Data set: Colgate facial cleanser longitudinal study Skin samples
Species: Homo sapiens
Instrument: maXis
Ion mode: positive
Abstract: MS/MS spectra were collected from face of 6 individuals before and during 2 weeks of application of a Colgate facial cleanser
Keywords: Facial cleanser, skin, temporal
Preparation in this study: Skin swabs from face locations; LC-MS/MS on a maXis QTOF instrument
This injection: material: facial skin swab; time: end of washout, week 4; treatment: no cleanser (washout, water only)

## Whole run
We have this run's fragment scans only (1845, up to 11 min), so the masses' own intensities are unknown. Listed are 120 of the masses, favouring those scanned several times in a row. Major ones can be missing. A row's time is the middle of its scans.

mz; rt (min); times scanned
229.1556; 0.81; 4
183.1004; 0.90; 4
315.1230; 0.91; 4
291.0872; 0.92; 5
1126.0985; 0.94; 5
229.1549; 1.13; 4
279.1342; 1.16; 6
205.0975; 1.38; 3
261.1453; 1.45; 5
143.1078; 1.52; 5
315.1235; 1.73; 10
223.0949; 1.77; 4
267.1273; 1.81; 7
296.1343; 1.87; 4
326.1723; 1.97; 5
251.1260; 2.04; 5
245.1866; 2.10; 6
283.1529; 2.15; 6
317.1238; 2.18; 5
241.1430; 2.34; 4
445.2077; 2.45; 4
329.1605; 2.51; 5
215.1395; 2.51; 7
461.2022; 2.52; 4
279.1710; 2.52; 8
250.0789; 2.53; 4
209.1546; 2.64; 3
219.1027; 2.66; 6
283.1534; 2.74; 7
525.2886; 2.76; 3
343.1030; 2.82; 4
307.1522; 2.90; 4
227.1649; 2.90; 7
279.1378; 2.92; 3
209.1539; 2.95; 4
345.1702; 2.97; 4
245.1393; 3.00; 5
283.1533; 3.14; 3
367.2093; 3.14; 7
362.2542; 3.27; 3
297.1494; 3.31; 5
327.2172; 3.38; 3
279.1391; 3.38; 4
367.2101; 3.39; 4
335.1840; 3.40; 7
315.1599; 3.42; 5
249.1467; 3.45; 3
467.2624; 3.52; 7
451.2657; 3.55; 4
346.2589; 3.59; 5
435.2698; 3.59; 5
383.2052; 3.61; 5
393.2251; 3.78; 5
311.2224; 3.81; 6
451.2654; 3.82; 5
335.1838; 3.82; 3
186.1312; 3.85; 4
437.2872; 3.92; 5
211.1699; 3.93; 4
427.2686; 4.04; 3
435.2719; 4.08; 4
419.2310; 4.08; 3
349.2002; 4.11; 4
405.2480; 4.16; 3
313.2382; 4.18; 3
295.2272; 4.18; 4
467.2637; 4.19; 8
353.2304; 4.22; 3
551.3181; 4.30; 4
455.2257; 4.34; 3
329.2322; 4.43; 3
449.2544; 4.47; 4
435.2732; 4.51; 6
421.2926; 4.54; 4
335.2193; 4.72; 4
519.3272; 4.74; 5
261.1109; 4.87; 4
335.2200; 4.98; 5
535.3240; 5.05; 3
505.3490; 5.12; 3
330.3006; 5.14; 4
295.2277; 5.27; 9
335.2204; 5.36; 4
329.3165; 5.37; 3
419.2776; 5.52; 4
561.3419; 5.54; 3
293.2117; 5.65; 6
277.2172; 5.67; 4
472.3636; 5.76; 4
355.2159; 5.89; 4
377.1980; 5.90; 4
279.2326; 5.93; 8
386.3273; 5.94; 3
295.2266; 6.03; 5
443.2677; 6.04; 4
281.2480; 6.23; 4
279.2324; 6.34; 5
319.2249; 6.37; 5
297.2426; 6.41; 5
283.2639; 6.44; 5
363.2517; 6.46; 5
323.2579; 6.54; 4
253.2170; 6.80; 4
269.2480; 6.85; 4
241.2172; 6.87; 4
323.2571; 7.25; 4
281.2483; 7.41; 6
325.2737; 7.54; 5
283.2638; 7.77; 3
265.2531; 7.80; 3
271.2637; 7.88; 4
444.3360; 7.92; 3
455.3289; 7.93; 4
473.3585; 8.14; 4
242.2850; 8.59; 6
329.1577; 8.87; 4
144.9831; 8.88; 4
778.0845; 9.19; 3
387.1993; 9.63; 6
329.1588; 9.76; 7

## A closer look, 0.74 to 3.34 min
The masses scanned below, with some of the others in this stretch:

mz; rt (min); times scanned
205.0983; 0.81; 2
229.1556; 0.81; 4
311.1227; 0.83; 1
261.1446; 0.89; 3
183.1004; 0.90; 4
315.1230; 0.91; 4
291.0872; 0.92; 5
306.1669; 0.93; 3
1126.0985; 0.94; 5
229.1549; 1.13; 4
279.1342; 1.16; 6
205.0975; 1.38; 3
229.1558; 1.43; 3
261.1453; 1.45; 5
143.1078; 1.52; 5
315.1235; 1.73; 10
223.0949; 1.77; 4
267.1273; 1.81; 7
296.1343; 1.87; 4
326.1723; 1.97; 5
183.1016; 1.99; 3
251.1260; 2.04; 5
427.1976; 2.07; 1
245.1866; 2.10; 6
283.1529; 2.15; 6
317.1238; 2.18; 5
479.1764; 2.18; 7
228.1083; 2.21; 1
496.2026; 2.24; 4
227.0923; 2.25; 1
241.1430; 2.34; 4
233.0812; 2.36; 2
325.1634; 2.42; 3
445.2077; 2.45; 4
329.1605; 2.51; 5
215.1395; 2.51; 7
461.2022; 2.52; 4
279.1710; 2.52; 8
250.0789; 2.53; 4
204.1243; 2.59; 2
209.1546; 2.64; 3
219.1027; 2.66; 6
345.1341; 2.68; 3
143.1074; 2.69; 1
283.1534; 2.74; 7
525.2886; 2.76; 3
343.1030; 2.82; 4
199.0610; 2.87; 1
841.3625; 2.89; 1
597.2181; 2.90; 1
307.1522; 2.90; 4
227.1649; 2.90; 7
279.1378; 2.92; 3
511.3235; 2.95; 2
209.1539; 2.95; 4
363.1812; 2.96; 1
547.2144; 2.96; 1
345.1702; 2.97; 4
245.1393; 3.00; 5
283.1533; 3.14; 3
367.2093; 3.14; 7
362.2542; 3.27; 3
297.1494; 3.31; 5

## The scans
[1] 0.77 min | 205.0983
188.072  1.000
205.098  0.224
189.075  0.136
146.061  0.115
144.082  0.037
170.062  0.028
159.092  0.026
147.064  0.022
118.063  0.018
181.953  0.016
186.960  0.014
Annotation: Likely Tryptophan, NC(Cc1c[nH]c2ccccc12)C(=O)O (C11H12N2O2, [M+H]+).
Possible structures for C11H12N2O2 [M+H]+ (probability):
  Tryptophan, NC(Cc1c[nH]c2ccccc12)C(=O)O, p=83%
  other, p=17%
Peak formulas, by exact mass:
  205.098: C11H13N2O2+ (precursor)
  188.072: C11H10NO2+ (NH3 lost)
  146.061: C9H8NO+ (C2H5NO lost)

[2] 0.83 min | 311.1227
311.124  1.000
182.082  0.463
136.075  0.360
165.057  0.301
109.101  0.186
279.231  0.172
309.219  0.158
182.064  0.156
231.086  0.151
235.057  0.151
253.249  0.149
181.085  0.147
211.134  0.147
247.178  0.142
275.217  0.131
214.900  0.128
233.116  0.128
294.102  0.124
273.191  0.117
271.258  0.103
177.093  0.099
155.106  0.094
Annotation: [M+H]+ of C14H18N2O6; a weak lead is Glutamyltyrosine, NC(CCC(=O)NC(Cc1ccc(O)cc1)C(=O)O)C(=O)O or something close to it.

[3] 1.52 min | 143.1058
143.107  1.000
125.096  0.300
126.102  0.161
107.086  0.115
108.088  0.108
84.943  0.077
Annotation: C8H15O2+; most likely C8H14O2 as [M+H]+. No structure assigned.
Possible structures for C8H14O2 [M+H]+ (probability):
  CCCC1CCCC(=O)O1, p=31%
  gamma-Octanolactone, CCCCC1CCC(=O)O1, p=10%
  other, p=59%
Peak formulas, by exact mass:
  143.107: C8H15O2+ (precursor)
  125.096: C8H13O+ (H2O lost)
  107.086: C8H11+ (2 H2O lost)

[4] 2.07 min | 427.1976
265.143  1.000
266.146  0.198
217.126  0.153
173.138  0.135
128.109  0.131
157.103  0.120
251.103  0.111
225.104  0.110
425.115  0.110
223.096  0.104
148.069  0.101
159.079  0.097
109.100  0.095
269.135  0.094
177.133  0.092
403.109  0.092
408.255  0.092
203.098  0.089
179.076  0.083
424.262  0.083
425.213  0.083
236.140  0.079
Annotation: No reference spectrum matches. No confident formula. Neutral losses: C6H10O5 to 265.143. Low-mass fragments fit 173.138 C7H17N4O+.

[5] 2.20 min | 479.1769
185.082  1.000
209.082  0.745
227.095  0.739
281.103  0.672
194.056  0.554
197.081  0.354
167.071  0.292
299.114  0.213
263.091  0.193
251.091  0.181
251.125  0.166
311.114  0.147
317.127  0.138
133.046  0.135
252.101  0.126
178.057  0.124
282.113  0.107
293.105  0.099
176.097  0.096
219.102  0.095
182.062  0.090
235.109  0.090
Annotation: [M+H]+ of C20H30O13; probably Kelampayoside A, COc1cc(OC2OC(COC3OCC(O)(CO)C3O)C(O)C(O)C2O)cc(OC)c1OC or a near isomer.
Possible structures for C20H30O13 [M+H]+ (probability):
  Kelampayoside A, COc1cc(OC2OC(COC3OCC(O)(CO)C3O)C(O)C(O)C2O)cc(OC)c1OC, p=23%
  COc1cc(OC2OC(COC3OCC(O)C(O)C3O)C(O)C(O)C2O)cc(OC)c1OC, p=3%
  other, p=74%
Peak formulas, by exact mass:
  311.114: C15H19O7+
  299.114: C14H19O7+
  281.103: C14H17O6+
  263.091: C14H15O5+
  251.091: C13H15O5+
  219.102: C13H15O3+
  209.082: C11H13O4+
  197.081: C10H13O4+
  185.082: C9H13O4+
  167.071: C9H11O3+

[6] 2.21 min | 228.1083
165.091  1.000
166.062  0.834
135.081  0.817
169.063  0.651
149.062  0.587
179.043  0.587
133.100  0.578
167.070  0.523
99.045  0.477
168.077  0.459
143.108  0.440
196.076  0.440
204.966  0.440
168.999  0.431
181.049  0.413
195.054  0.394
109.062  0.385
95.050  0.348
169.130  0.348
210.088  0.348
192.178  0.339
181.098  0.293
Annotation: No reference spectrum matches. No confident formula.

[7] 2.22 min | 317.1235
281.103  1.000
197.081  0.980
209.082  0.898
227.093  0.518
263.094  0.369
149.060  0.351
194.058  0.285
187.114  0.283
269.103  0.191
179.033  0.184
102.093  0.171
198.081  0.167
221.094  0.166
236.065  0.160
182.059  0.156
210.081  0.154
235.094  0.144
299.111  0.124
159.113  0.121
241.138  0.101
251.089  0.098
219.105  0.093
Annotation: Ion formula C14H21O8+; adduct and structure open. May be an in-source fragment.
Peak formulas, by exact mass:
  299.111: C14H19O7+ (H2O lost)
  281.103: C14H17O6+ (2 H2O lost)
  269.103: C13H17O6+ (CH4O2 lost)
  251.089: C13H15O5+
  227.093: C11H15O5+ (C3H6O3 lost)
  209.082: C11H13O4+
  197.081: C10H13O4+
  149.060: C9H9O2+

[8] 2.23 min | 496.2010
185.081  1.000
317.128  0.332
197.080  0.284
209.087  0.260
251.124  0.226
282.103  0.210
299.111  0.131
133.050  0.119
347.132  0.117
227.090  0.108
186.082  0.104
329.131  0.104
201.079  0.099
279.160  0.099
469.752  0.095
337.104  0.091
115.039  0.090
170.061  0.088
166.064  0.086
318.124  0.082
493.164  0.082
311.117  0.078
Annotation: Appears at about the same time as scan 5, and the two masses fit one molecule, C20H30O13, as [M+H]+ there and [M+NH4]+ here. The ion is then C20H34NO13+.
Peak formulas, by exact mass:
  347.132: C15H23O9+
  299.111: C14H19O7+
  279.160: C16H23O4+
  227.090: C11H15O5+
  197.080: C10H13O4+
  185.081: C9H13O4+
  170.061: C11H8NO+
  166.064: C12H8N+
  133.050: C5H9O4+
  115.039: C5H7O3+

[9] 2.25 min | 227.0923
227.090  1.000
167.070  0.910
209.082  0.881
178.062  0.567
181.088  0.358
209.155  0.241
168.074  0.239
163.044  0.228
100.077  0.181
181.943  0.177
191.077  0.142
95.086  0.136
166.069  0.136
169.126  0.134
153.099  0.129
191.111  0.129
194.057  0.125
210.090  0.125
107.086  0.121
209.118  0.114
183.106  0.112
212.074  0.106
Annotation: Best ion formula, uncertain: C11H15O5+. May be an in-source fragment.
Peak formulas, by exact mass:
  227.090: C11H15O5+ (precursor)
  209.082: C11H13O4+ (H2O lost)
  167.070: C9H11O3+ (C2H4O2 lost)
  107.086: C8H11+
  95.086: C7H11+

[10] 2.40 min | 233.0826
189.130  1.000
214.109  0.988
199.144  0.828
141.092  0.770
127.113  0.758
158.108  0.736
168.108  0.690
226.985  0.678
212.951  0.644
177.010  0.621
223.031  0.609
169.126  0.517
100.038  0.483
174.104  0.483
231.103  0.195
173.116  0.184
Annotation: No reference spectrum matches. No confident formula.

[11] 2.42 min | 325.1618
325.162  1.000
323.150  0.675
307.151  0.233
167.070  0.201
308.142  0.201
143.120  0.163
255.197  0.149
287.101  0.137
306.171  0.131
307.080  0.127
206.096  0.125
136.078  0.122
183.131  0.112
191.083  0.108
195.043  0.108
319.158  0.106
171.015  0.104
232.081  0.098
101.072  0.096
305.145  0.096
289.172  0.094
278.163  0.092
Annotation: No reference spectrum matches. No confident formula. Neutral losses: H2O to 307.151. Low-mass fragments fit 101.072 C4H9N2O+.

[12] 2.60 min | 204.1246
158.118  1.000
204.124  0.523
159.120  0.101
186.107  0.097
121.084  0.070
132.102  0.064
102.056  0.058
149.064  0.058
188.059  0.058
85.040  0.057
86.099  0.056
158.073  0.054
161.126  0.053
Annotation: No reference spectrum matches. No confident formula. Neutral losses: CH2O2 to 158.118. Low-mass fragments fit 158.118 C8H16NO2+, 102.056 C4H8NO2+.

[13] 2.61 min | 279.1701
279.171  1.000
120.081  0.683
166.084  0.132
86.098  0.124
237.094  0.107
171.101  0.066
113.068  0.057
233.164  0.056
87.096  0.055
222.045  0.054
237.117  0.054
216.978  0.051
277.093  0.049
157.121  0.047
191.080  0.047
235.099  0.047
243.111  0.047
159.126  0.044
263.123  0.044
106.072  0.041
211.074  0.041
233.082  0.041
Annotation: C15H23N2O3+; most likely C15H22N2O3 as [M+H]+. No structure assigned. Class: Carboxylic acids and derivatives.
Possible structures for C15H22N2O3 [M+H]+ (probability):
  H-Leu-Phe-OH, CC(C)CC(N)C(=O)NC(Cc1ccccc1)C(=O)O, p=10%
  other, p=90%
Peak formulas, by exact mass:
  279.171: C15H23N2O3+ (precursor)
  233.164: C14H21N2O+ (CH2O2 lost)
  191.080: C10H11N2O2+ (C5H12O lost)
  171.101: C9H15O3+
  157.121: C9H17O2+
  120.081: C8H10N+

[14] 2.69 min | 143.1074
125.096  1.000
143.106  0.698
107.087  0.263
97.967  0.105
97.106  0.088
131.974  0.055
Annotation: C8H15O2+; most likely C8H14O2 as [M+H]+. No structure assigned. A better scan would help confirm this.
Possible structures for C8H14O2 [M+H]+ (probability):
  CCCC1CCCC(=O)O1, p=18%
  2-hydroxy-2,5,5-trimethylcyclopentan-1-one, CC1(C)CCC(C)(O)C1=O, p=4%
  gamma-Octanolactone, CCCCC1CCC(=O)O1, p=3%
  3,6-Octanedione, CCC(=O)CCC(=O)CC, p=3%
  other, p=72%
Peak formulas, by exact mass:
  143.106: C8H15O2+ (precursor)
  125.096: C8H13O+ (H2O lost)

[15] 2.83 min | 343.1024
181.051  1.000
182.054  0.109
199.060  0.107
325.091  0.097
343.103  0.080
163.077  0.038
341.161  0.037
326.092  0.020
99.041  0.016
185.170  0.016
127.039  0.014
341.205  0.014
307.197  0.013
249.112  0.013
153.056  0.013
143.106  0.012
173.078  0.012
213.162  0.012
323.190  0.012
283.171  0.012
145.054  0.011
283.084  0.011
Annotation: Ion formula C15H19O9+; adduct and structure open.
Peak formulas, by exact mass:
  343.103: C15H19O9+ (precursor)
  325.091: C15H17O8+ (H2O lost)
  199.060: C9H11O5+
  181.051: C9H9O4+

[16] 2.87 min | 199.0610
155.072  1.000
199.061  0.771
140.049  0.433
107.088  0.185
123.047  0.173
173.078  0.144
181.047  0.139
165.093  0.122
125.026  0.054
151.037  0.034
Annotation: Best ion formula, uncertain: C9H11O5+. A better scan would help confirm this.

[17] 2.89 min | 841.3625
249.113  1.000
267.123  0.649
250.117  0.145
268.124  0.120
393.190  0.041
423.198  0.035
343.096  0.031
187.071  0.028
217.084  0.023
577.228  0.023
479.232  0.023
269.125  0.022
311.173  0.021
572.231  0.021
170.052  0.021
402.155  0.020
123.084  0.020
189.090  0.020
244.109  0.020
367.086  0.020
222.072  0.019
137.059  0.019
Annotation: Ion formula C44H57O16+; adduct and structure open.
Peak formulas, by exact mass:
  393.190: C21H29O7+
  267.123: C14H19O5+
  249.113: C14H17O4+

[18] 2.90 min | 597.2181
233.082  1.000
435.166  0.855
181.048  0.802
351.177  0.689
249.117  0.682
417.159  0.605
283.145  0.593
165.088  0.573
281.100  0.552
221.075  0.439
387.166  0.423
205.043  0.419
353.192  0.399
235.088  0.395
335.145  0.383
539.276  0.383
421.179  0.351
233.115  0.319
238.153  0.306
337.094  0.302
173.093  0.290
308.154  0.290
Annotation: Best ion formula, uncertain: C28H37O14+. A better scan would help confirm this.
Peak formulas, by exact mass:
  435.166: C22H27O9+
  417.159: C15H29O13+
  387.166: C18H27O9+
  353.192: C26H25O+
  351.177: C19H27O6+
  283.145: C22H19+
  281.100: C14H17O6+
  233.115: C14H17O3+
  233.082: C13H13O4+

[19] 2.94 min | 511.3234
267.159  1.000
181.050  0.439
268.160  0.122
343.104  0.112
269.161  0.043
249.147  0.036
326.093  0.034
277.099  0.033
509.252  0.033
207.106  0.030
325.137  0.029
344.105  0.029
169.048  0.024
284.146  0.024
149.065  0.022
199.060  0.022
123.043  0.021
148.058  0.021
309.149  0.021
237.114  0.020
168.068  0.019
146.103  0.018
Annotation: Ion formula C26H48NaO8+; adduct and structure open.
Peak formulas, by exact mass:
  267.159: C15H23O4+
  181.050: C9H9O4+

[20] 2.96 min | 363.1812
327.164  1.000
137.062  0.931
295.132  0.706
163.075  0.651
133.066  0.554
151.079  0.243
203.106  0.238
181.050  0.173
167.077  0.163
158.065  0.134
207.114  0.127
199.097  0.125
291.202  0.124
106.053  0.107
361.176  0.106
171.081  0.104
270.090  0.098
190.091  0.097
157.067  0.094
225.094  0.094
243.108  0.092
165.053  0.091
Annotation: C20H27O6+; most likely C20H26O6 as [M+H]+. No structure assigned.

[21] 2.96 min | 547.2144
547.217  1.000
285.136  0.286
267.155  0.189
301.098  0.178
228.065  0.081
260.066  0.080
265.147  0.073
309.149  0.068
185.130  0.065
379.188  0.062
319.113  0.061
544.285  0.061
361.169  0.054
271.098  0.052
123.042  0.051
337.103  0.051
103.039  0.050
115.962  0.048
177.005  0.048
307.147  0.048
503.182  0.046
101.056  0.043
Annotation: Best ion formula, uncertain: C26H36NaO11+. This ion alone may not settle the call.

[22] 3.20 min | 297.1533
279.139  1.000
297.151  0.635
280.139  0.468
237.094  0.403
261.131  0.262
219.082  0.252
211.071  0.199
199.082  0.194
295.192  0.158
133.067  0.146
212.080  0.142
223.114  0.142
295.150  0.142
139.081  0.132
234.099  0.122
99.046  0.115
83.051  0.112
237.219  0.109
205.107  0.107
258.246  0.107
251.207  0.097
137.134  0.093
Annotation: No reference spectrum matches. No confident formula. Neutral losses: 2 H2O to 261.131. Low-mass fragments fit 137.134 C10H17+.

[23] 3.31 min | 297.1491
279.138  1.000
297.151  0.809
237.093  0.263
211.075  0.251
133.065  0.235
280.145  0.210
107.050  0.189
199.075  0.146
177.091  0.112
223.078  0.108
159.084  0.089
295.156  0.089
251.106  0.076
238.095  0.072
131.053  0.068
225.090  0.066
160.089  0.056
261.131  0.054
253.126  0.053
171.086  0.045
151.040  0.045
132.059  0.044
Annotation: Ion formula C19H21O3+; adduct and structure open.
Peak formulas, by exact mass:
  297.151: C19H21O3+ (precursor)
  279.138: C19H19O2+ (H2O lost)
  251.106: C17H15O2+ (C2H6O lost)
  237.093: C16H13O2+ (C3H8O lost)
  225.090: C15H13O2+ (C4H8O lost)
  211.075: C14H11O2+ (C5H10O lost)
  199.075: C13H11O2+ (C6H10O lost)
  177.091: C11H13O2+
  151.040: C8H7O3+
  133.065: C9H9O+

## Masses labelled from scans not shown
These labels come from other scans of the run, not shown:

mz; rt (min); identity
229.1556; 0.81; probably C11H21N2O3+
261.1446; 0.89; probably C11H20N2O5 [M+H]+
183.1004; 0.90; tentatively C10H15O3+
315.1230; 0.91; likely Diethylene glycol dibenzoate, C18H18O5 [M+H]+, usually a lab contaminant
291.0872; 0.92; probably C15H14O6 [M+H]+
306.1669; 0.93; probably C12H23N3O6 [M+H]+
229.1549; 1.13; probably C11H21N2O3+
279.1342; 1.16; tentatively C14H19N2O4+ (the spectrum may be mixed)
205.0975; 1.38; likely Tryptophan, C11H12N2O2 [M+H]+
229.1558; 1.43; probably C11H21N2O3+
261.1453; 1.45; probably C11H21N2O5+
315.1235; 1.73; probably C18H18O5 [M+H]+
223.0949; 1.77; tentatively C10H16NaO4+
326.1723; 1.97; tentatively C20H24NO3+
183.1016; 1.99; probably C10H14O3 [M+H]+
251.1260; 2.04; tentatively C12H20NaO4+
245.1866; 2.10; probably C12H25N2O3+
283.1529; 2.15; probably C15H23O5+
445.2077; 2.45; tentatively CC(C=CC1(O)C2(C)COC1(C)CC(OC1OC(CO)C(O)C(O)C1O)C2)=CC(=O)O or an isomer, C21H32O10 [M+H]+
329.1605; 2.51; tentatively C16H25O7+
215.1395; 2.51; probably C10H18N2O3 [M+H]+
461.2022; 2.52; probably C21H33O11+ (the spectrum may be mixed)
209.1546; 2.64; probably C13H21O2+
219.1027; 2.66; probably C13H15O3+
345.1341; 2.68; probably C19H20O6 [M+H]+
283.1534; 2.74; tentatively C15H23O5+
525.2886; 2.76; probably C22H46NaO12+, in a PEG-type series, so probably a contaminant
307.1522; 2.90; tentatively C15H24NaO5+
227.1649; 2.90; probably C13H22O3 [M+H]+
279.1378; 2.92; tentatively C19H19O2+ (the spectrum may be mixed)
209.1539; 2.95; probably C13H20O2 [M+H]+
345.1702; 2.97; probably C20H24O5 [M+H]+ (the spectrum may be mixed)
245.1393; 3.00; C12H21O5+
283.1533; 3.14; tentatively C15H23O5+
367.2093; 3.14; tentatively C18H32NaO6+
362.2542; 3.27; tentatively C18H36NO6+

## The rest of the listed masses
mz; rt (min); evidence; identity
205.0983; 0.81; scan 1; likely Tryptophan, C11H12N2O2 [M+H]+
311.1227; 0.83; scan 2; tentatively Glutamyltyrosine or an isomer, C14H18N2O6 [M+H]+
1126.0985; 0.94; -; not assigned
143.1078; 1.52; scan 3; probably C8H14O2 [M+H]+
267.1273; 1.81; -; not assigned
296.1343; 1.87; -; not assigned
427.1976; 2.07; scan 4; not assigned
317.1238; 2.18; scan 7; C14H21O8+
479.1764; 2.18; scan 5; likely Kelampayoside A or an isomer, C20H30O13 [M+H]+
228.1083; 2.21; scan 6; not assigned
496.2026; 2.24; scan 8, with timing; probably [M+NH4]+ of the molecule that gives 479.1764 (likely Kelampayoside A or an isomer)
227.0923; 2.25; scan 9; tentatively C11H15O5+
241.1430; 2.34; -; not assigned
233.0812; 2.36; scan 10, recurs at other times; not assigned (perhaps background, or a peak's tail)
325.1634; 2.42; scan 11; not assigned
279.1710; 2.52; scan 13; probably C15H22N2O3 [M+H]+
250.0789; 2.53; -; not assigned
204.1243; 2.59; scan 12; not assigned
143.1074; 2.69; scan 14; probably C8H14O2 [M+H]+
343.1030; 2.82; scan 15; C15H19O9+
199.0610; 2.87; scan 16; tentatively C9H11O5+
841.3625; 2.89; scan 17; C44H57O16+
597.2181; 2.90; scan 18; tentatively C28H37O14+
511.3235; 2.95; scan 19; C26H48NaO8+
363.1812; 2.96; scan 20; probably C20H26O6 [M+H]+
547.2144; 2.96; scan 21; tentatively C26H36NaO11+
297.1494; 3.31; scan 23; C19H21O3+

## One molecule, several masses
- At 2.18 min, 2 masses probably come from one molecule, likely Kelampayoside A or an isomer (C20H30O13): 479.1764 [M+H]+ and 496.2026 [M+NH4]+.